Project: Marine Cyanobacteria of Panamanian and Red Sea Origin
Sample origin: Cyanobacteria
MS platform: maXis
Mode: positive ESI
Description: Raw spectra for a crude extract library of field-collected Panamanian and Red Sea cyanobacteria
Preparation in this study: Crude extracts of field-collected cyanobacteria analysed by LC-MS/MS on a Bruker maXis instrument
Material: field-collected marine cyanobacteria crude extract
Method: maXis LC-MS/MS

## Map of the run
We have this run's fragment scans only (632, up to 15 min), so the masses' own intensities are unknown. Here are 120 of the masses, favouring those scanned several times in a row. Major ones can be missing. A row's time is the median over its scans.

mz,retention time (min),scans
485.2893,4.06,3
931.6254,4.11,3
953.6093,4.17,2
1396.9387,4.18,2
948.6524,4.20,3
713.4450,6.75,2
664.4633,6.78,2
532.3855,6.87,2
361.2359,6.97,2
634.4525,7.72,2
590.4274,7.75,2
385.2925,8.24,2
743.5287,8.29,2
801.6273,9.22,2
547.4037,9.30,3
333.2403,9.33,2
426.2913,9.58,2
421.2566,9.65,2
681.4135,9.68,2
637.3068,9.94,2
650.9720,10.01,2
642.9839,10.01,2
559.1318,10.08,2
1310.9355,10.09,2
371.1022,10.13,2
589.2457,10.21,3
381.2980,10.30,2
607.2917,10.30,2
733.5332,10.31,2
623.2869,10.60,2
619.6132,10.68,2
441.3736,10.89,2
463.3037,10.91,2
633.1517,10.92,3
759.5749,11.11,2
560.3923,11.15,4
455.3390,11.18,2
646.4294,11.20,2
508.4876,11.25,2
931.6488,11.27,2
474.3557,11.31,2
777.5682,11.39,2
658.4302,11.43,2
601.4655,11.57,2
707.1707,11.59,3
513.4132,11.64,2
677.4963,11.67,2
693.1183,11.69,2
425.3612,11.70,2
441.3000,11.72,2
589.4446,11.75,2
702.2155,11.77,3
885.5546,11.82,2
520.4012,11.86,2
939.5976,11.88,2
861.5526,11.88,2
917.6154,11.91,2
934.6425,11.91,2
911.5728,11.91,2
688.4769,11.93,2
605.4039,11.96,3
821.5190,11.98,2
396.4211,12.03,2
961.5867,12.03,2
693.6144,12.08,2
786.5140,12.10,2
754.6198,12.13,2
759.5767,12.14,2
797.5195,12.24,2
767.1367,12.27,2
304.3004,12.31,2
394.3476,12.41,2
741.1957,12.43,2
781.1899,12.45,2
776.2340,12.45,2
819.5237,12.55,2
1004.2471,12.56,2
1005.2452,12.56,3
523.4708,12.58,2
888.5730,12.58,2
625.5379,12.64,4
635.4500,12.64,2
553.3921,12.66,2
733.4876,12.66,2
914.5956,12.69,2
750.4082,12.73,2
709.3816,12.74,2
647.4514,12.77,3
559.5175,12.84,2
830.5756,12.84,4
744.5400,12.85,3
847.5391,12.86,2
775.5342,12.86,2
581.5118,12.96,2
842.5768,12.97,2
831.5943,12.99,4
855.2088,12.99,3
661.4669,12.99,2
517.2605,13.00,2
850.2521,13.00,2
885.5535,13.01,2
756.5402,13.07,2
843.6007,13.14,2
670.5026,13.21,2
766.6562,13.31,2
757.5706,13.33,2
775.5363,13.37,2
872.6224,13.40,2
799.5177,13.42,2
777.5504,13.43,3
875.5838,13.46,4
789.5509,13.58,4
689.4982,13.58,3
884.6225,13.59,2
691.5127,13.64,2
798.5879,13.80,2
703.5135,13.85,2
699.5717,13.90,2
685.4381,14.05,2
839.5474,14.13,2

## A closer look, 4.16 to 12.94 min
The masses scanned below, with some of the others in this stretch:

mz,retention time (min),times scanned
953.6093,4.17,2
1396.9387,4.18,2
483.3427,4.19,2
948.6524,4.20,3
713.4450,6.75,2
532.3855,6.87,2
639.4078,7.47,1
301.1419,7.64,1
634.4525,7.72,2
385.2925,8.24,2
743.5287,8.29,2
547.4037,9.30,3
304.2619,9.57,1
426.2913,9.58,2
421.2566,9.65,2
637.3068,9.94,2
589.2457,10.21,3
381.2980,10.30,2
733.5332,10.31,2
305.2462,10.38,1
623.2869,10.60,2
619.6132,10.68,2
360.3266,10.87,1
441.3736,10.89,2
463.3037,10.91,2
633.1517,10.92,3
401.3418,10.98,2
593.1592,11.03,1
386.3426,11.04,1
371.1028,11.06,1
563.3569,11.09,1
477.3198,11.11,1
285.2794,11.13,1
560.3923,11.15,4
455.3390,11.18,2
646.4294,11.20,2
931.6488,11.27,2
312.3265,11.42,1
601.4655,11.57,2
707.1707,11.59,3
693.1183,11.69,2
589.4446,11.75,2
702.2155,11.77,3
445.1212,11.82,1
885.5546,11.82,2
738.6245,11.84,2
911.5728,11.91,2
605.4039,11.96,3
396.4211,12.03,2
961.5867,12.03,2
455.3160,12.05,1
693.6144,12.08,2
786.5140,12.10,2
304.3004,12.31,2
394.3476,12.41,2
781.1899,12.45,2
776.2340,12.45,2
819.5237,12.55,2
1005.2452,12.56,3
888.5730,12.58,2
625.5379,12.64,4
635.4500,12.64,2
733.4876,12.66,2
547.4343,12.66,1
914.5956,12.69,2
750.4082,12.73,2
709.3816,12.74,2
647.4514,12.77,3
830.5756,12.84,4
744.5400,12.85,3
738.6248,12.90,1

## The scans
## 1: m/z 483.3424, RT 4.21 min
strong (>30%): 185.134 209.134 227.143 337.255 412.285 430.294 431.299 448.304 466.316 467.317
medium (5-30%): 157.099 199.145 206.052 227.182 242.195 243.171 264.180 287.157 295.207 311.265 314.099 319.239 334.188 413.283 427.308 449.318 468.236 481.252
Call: Likely glycocholic acid, CC(CCC(=O)NCC(=O)O)C1CCC2C3C(O)CC4CC(O)CCC4(C)C3CC(O)C12C or a close isomer (C26H43NO6, [M+NH4]+). Class: Steroids and steroid derivatives.
Assigned peaks:
466.316 C26H44NO6+ (NH3 lost)
448.304 C26H42NO5+ (H2O + NH3 lost)
430.294 C26H40NO4+ (2 H2O + NH3 lost)
427.308 C24H43O6+ (C2H4N2 lost)
413.283 C25H37N2O3+
412.285 C26H38NO3+
287.157 C13H23N2O5+
264.180 C12H26NO5+
243.171 C12H23N2O3+
227.182 C17H23+
227.143 C16H19O+
209.134 C16H17+
199.145 C10H19N2O2+
185.134 C14H17+
157.099 C7H13N2O2+
Ranked candidates for C26H43NO6 [M+NH4]+:
0.43 glycocholic acid, CC(CCC(=O)NCC(=O)O)C1CCC2C3C(O)CC4CC(O)CCC4(C)C3CC(O)C12C
0.07 CC(CCC(=O)NCC(=O)O)C1CCC2C3(O)CCC4CC(O)CCC4(C)C3CC(O)C12C
0.04 CC(CCC(=O)NCC(=O)O)C1CCC2C3CC(O)C4CC(O)CCC4(C)C3CC(O)C12C
0.46 none of these

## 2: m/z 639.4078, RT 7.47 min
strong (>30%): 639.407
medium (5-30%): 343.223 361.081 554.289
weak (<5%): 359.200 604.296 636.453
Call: Best ion formula, uncertain: C33H60NaO10+. This ion alone may not settle the call.

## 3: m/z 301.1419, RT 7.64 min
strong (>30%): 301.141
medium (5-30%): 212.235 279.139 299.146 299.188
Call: Best ion formula, uncertain: C16H22NaO4+. This ion alone may not settle the call.

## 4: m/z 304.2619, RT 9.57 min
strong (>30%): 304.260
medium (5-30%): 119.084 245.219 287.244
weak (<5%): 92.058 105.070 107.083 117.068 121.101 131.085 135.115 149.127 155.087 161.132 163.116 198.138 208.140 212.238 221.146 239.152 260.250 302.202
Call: Best ion formula, uncertain: C18H35NNaO+. This ion alone may not settle the call.

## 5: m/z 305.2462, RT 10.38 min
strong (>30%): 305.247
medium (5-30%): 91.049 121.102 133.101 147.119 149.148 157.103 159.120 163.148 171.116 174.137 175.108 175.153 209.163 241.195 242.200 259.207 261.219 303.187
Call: Best ion formula, uncertain: C20H33O2+.

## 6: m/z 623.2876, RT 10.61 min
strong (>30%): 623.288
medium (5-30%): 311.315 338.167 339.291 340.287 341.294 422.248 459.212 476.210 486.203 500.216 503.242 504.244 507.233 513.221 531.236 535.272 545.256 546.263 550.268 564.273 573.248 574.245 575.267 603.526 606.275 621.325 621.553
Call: Likely formula C36H38N4O6 ([M+H]+, ion C36H39N4O6+). Class: Tetrapyrroles and derivatives. A better scan would help confirm this.
Assigned peaks:
623.288 precursor
575.267 C35H35N4O4+ (CH4O2 lost)
573.248 C35H33N4O4+
550.268 C34H36N3O4+ (C2H3NO2 lost)
545.256 C34H33N4O3+ (C2H6O3 lost)
535.272 C33H35N4O3+ (C3H4O3 lost)
531.236 C33H31N4O3+ (C3H8O3 lost)
507.233 C32H31N2O4+
500.216 C29H30N3O5+
338.167 C23H20N3+

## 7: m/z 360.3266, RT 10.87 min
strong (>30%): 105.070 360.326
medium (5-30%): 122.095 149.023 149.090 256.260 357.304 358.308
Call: Likely C16 0 N-Acyl 2-phenylethylamine, CCCCCCCCCCCCCCCC(=O)NCCc1ccccc1 or a close isomer (C24H41NO, [M+H]+). Class: Fatty Acyls.
Assigned peaks:
360.326 precursor
122.095 C8H12N+
105.070 C8H9+

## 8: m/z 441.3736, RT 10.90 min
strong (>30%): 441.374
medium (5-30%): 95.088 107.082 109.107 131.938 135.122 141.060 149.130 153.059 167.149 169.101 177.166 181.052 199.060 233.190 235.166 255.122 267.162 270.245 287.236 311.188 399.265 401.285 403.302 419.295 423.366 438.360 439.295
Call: Best ion formula, uncertain: C30H49O2+.

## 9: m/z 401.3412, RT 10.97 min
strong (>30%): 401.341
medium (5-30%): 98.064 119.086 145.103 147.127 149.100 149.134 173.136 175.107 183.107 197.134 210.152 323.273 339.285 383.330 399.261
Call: Best ion formula, uncertain: C27H45O2+.

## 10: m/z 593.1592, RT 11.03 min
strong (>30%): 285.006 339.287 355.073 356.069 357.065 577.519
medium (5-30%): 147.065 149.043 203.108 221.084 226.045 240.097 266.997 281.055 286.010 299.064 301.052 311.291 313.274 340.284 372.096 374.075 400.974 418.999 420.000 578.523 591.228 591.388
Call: Likely siloxane background ion. A better scan would help confirm this.

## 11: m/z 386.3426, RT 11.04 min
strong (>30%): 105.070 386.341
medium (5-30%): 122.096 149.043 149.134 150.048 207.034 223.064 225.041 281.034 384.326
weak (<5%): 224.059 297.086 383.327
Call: Ion formula C26H44NO+; adduct and structure open.

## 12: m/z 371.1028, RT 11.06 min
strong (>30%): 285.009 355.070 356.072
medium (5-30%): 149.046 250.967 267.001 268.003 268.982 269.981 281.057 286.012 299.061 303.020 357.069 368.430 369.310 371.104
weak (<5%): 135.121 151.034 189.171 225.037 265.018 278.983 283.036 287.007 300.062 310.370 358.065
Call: Likely siloxane background ion.

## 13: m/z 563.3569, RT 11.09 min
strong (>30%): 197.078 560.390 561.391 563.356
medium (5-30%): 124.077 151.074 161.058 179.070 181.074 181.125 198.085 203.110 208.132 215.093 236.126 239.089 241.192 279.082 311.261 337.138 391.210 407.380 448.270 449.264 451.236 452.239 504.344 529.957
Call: Best ion formula, uncertain: C30H52NaO8+.
Assigned peaks:
563.356 precursor
391.210 C20H32NaO6+
311.261 C19H35O3+
215.093 C10H15O5+
197.078 C8H14NaO4+
161.058 C8H10NaO2+

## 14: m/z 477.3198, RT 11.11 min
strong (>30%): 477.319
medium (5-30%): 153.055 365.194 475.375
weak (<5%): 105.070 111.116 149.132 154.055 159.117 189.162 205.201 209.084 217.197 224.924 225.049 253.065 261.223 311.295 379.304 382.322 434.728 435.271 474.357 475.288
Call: Likely formula C26H46O6 ([M+Na]+, ion C26H46NaO6+). A better scan would help confirm this.
Assigned peaks:
477.319 precursor
435.271 C23H40NaO6+ (C3H6 lost)
379.304 C20H43O6+ (C6H3Na lost)
365.194 C18H30NaO6+
311.295 C20H39O2+
261.223 C18H29O+
217.197 C16H25+
159.117 C12H15+
153.055 C8H9O3+
111.116 C8H15+
105.070 C8H9+

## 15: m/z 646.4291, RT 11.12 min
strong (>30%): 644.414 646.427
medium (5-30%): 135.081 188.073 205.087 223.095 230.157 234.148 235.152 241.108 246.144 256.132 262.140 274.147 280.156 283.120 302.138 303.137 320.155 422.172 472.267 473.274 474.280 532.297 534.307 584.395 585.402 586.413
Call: Best ion formula, uncertain: C35H61NNaO8+. A better scan would help confirm this.
Assigned peaks:
646.427 precursor
534.307 C27H45NNaO8+
474.280 C25H41NNaO6+
472.267 C25H39NNaO6+
280.156 C15H22NO4+
262.140 C13H21NNaO3+
246.144 C13H21NNaO2+
235.152 C11H23O5+
205.087 C12H13O3+
135.081 C9H11O+

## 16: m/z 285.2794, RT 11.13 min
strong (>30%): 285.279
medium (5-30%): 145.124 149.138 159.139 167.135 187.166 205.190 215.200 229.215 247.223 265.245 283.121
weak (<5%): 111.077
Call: Best ion formula, uncertain: C18H37O2+. A better scan would help confirm this.

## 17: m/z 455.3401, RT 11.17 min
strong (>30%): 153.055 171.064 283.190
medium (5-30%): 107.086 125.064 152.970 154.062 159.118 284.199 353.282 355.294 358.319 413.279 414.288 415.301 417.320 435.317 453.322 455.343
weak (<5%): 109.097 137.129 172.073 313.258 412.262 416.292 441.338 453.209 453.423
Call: Elutes with scan 14, and the two masses fit one molecule, C26H46O6, as [M+Na]+ there and [M+H]+ here. That would make the ion C26H47O6+.
Assigned peaks:
417.320 C23H45O6+ (C3H2 lost)
415.301 C23H43O6+ (C3H4 lost)
353.282 C25H37O+
283.190 C16H27O4+
171.064 C8H11O4+
159.118 C12H15+
153.055 C8H9O3+
107.086 C8H11+

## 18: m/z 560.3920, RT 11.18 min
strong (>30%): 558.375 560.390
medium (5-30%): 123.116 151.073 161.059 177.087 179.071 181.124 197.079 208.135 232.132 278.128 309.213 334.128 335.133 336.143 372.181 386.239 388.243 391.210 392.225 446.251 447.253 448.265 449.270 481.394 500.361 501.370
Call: Best ion formula, uncertain: C31H55NNaO6+. A better scan would help confirm this.
Assigned peaks:
560.390 precursor
481.394 C29H53O5+ (C2H2NNaO lost)
448.265 C23H39NNaO6+
446.251 C23H37NNaO6+
391.210 C20H32NaO6+
388.243 C21H35NNaO4+
336.143 C15H23NNaO6+
334.128 C15H21NNaO6+
208.135 C12H18NO2+
181.124 C11H17O2+
179.071 C10H11O3+
177.087 C9H14NaO2+
151.073 C7H12NaO2+

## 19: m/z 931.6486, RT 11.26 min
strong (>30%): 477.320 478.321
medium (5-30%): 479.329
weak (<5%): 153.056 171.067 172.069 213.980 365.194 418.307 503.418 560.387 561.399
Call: Likely formula C26H46O6 ([2M+Na]+, ion C52H92NaO12+). This ion alone may not settle the call.

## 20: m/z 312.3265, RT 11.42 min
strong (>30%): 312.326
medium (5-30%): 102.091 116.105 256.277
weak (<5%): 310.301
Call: Best ion formula, uncertain: C20H42NO+.
Assigned peaks:
312.326 precursor
102.091 C5H12NO+
Ranked candidates for C20H41NO [M+H]+:
0.12 Icosanamide, CCCCCCCCCCCCCCCCCCCC(N)=O
0.07 N-pentadecylpentanamide, CCCCCCCCCCCCCCCNC(=O)CCCC
0.04 N,N-dimethyloctadecanamide, CCCCCCCCCCCCCCCCCC(=O)N(C)C
0.03 N-butylhexadecanamide, CCCCCCCCCCCCCCCC(=O)NCCCC
0.74 none of these

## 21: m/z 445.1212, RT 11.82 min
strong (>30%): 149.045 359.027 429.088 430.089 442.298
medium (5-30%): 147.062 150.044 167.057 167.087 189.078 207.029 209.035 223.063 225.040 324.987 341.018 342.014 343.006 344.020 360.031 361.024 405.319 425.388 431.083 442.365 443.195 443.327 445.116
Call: Likely siloxane background ion.

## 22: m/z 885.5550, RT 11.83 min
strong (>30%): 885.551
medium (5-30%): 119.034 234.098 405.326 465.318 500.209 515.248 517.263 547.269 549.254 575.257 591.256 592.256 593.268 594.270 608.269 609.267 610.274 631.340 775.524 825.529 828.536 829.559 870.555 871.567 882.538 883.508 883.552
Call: Best ion formula, uncertain: C55H73N4O6+. This spectrum alone may not be enough to confirm it.
Assigned peaks:
885.551 precursor
828.536 C53H70N3O5+ (C2H3NO lost)
825.529 C53H69N4O4+ (C2H4O2 lost)
631.340 C42H47O5+
609.267 C35H37N4O6+
608.269 C36H38N3O6+
593.268 C36H37N2O6+
575.257 C36H35N2O5+
549.254 C33H33N4O4+
547.269 C34H35N4O3+
500.209 C30H30NO6+
234.098 C9H16NO6+

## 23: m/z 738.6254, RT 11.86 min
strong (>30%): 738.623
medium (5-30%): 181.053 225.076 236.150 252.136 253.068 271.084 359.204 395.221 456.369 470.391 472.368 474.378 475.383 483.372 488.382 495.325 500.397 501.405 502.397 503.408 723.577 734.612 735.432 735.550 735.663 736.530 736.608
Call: Best ion formula, uncertain: C44H84NO7+.

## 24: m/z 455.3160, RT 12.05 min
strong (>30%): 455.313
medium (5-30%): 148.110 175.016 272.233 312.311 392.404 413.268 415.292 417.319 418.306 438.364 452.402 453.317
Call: Best ion formula, uncertain: C27H44NaO4+. This ion alone may not settle the call.

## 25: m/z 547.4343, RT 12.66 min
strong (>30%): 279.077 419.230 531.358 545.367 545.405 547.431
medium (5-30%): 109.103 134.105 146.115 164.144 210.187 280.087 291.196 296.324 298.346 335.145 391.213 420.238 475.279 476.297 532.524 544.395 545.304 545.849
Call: Best ion formula, uncertain: C34H59O5+. A better scan would help confirm this. Some main peaks are unassigned, so the spectrum may be mixed.

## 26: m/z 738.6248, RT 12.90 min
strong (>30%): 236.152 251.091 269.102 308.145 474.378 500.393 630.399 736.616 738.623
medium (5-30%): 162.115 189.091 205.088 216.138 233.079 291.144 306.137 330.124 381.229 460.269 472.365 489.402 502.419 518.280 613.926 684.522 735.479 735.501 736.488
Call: Best ion formula, uncertain: C44H84NO7+.
Assigned peaks:
738.623 precursor
500.393 C28H54NO6+
474.378 C26H52NO6+
472.365 C26H50NO6+
381.229 C21H33O6+
291.144 C13H23O7+
269.102 C13H17O6+
251.091 C13H15O5+
236.152 C10H22NO5+
233.079 C13H13O4+
216.138 C14H18NO+
189.091 C12H13O2+

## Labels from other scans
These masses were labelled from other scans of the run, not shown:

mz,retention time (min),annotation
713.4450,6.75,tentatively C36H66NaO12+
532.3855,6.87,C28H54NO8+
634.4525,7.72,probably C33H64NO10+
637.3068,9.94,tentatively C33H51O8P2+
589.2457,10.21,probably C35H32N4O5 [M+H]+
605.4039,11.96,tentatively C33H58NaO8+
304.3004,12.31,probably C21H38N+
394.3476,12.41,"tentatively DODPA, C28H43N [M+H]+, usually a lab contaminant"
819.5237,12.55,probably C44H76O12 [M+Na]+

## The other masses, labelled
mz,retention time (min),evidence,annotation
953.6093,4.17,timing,probably [2M+Na]+ of the molecule that gives 483.3427 (likely glycocholic acid or an isomer)
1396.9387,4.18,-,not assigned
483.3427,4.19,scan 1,"likely glycocholic acid or an isomer, C26H43NO6 [M+NH4]+"
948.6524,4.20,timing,probably [2M+NH4]+ of the molecule that gives 483.3427 (likely glycocholic acid or an isomer)
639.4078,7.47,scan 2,tentatively C33H60NaO10+
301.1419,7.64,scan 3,tentatively C16H22NaO4+
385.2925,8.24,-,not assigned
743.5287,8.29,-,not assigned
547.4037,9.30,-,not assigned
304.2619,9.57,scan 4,tentatively C18H35NNaO+
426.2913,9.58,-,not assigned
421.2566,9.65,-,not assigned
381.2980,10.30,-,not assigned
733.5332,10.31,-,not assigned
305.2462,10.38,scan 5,tentatively C20H33O2+
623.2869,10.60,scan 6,probably C36H38N4O6 [M+H]+
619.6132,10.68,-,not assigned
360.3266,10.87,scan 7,"likely C16 0 N-Acyl 2-phenylethylamine or an isomer, C24H41NO [M+H]+"
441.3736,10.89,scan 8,tentatively C30H49O2+
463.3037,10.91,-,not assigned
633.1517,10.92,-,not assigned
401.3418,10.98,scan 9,tentatively C27H45O2+
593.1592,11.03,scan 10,probably a siloxane background ion
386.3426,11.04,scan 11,probably C26H44NO+
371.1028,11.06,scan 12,probably a siloxane background ion
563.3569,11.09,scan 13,tentatively C30H52NaO8+
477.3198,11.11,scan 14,probably C26H46O6 [M+Na]+
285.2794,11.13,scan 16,tentatively C18H37O2+
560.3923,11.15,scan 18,tentatively C31H55NNaO6+
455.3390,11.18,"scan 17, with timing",probably [M+H]+ of the molecule that gives 477.3198 (C26H46O6)
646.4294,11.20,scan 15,tentatively C35H61NNaO8+
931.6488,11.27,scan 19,probably C26H46O6 [2M+Na]+
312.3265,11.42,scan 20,tentatively C20H42NO+
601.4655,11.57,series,"likely an ethoxylated polymer, one of a series with steps of C2H4O"
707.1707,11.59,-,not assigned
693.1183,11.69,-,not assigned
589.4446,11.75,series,"likely an ethoxylated polymer, one of a series with steps of C2H4O"
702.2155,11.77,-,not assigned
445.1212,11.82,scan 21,probably a siloxane background ion
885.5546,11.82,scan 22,tentatively C55H73N4O6+
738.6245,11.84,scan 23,tentatively C44H84NO7+
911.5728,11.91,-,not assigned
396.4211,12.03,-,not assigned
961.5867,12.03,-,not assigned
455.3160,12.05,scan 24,tentatively C27H44NaO4+
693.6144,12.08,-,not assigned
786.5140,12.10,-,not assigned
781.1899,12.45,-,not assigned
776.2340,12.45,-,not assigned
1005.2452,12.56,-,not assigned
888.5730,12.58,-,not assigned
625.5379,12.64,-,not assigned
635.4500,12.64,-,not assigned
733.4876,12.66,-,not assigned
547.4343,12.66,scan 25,tentatively C34H59O5+ (the spectrum may be mixed)
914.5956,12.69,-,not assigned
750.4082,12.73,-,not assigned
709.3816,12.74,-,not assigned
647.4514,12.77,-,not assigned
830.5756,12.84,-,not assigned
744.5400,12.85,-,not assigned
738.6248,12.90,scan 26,tentatively C44H84NO7+

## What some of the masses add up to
- At 4.19 min, 3 masses probably come from one molecule, likely glycocholic acid or an isomer (C26H43NO6): 483.3427 [M+NH4]+, 953.6093 [2M+Na]+ and 948.6524 [2M+NH4]+.
- At 11.11 min, 2 masses probably come from one molecule, C26H46O6: 477.3198 [M+Na]+ and 455.3390 [M+H]+.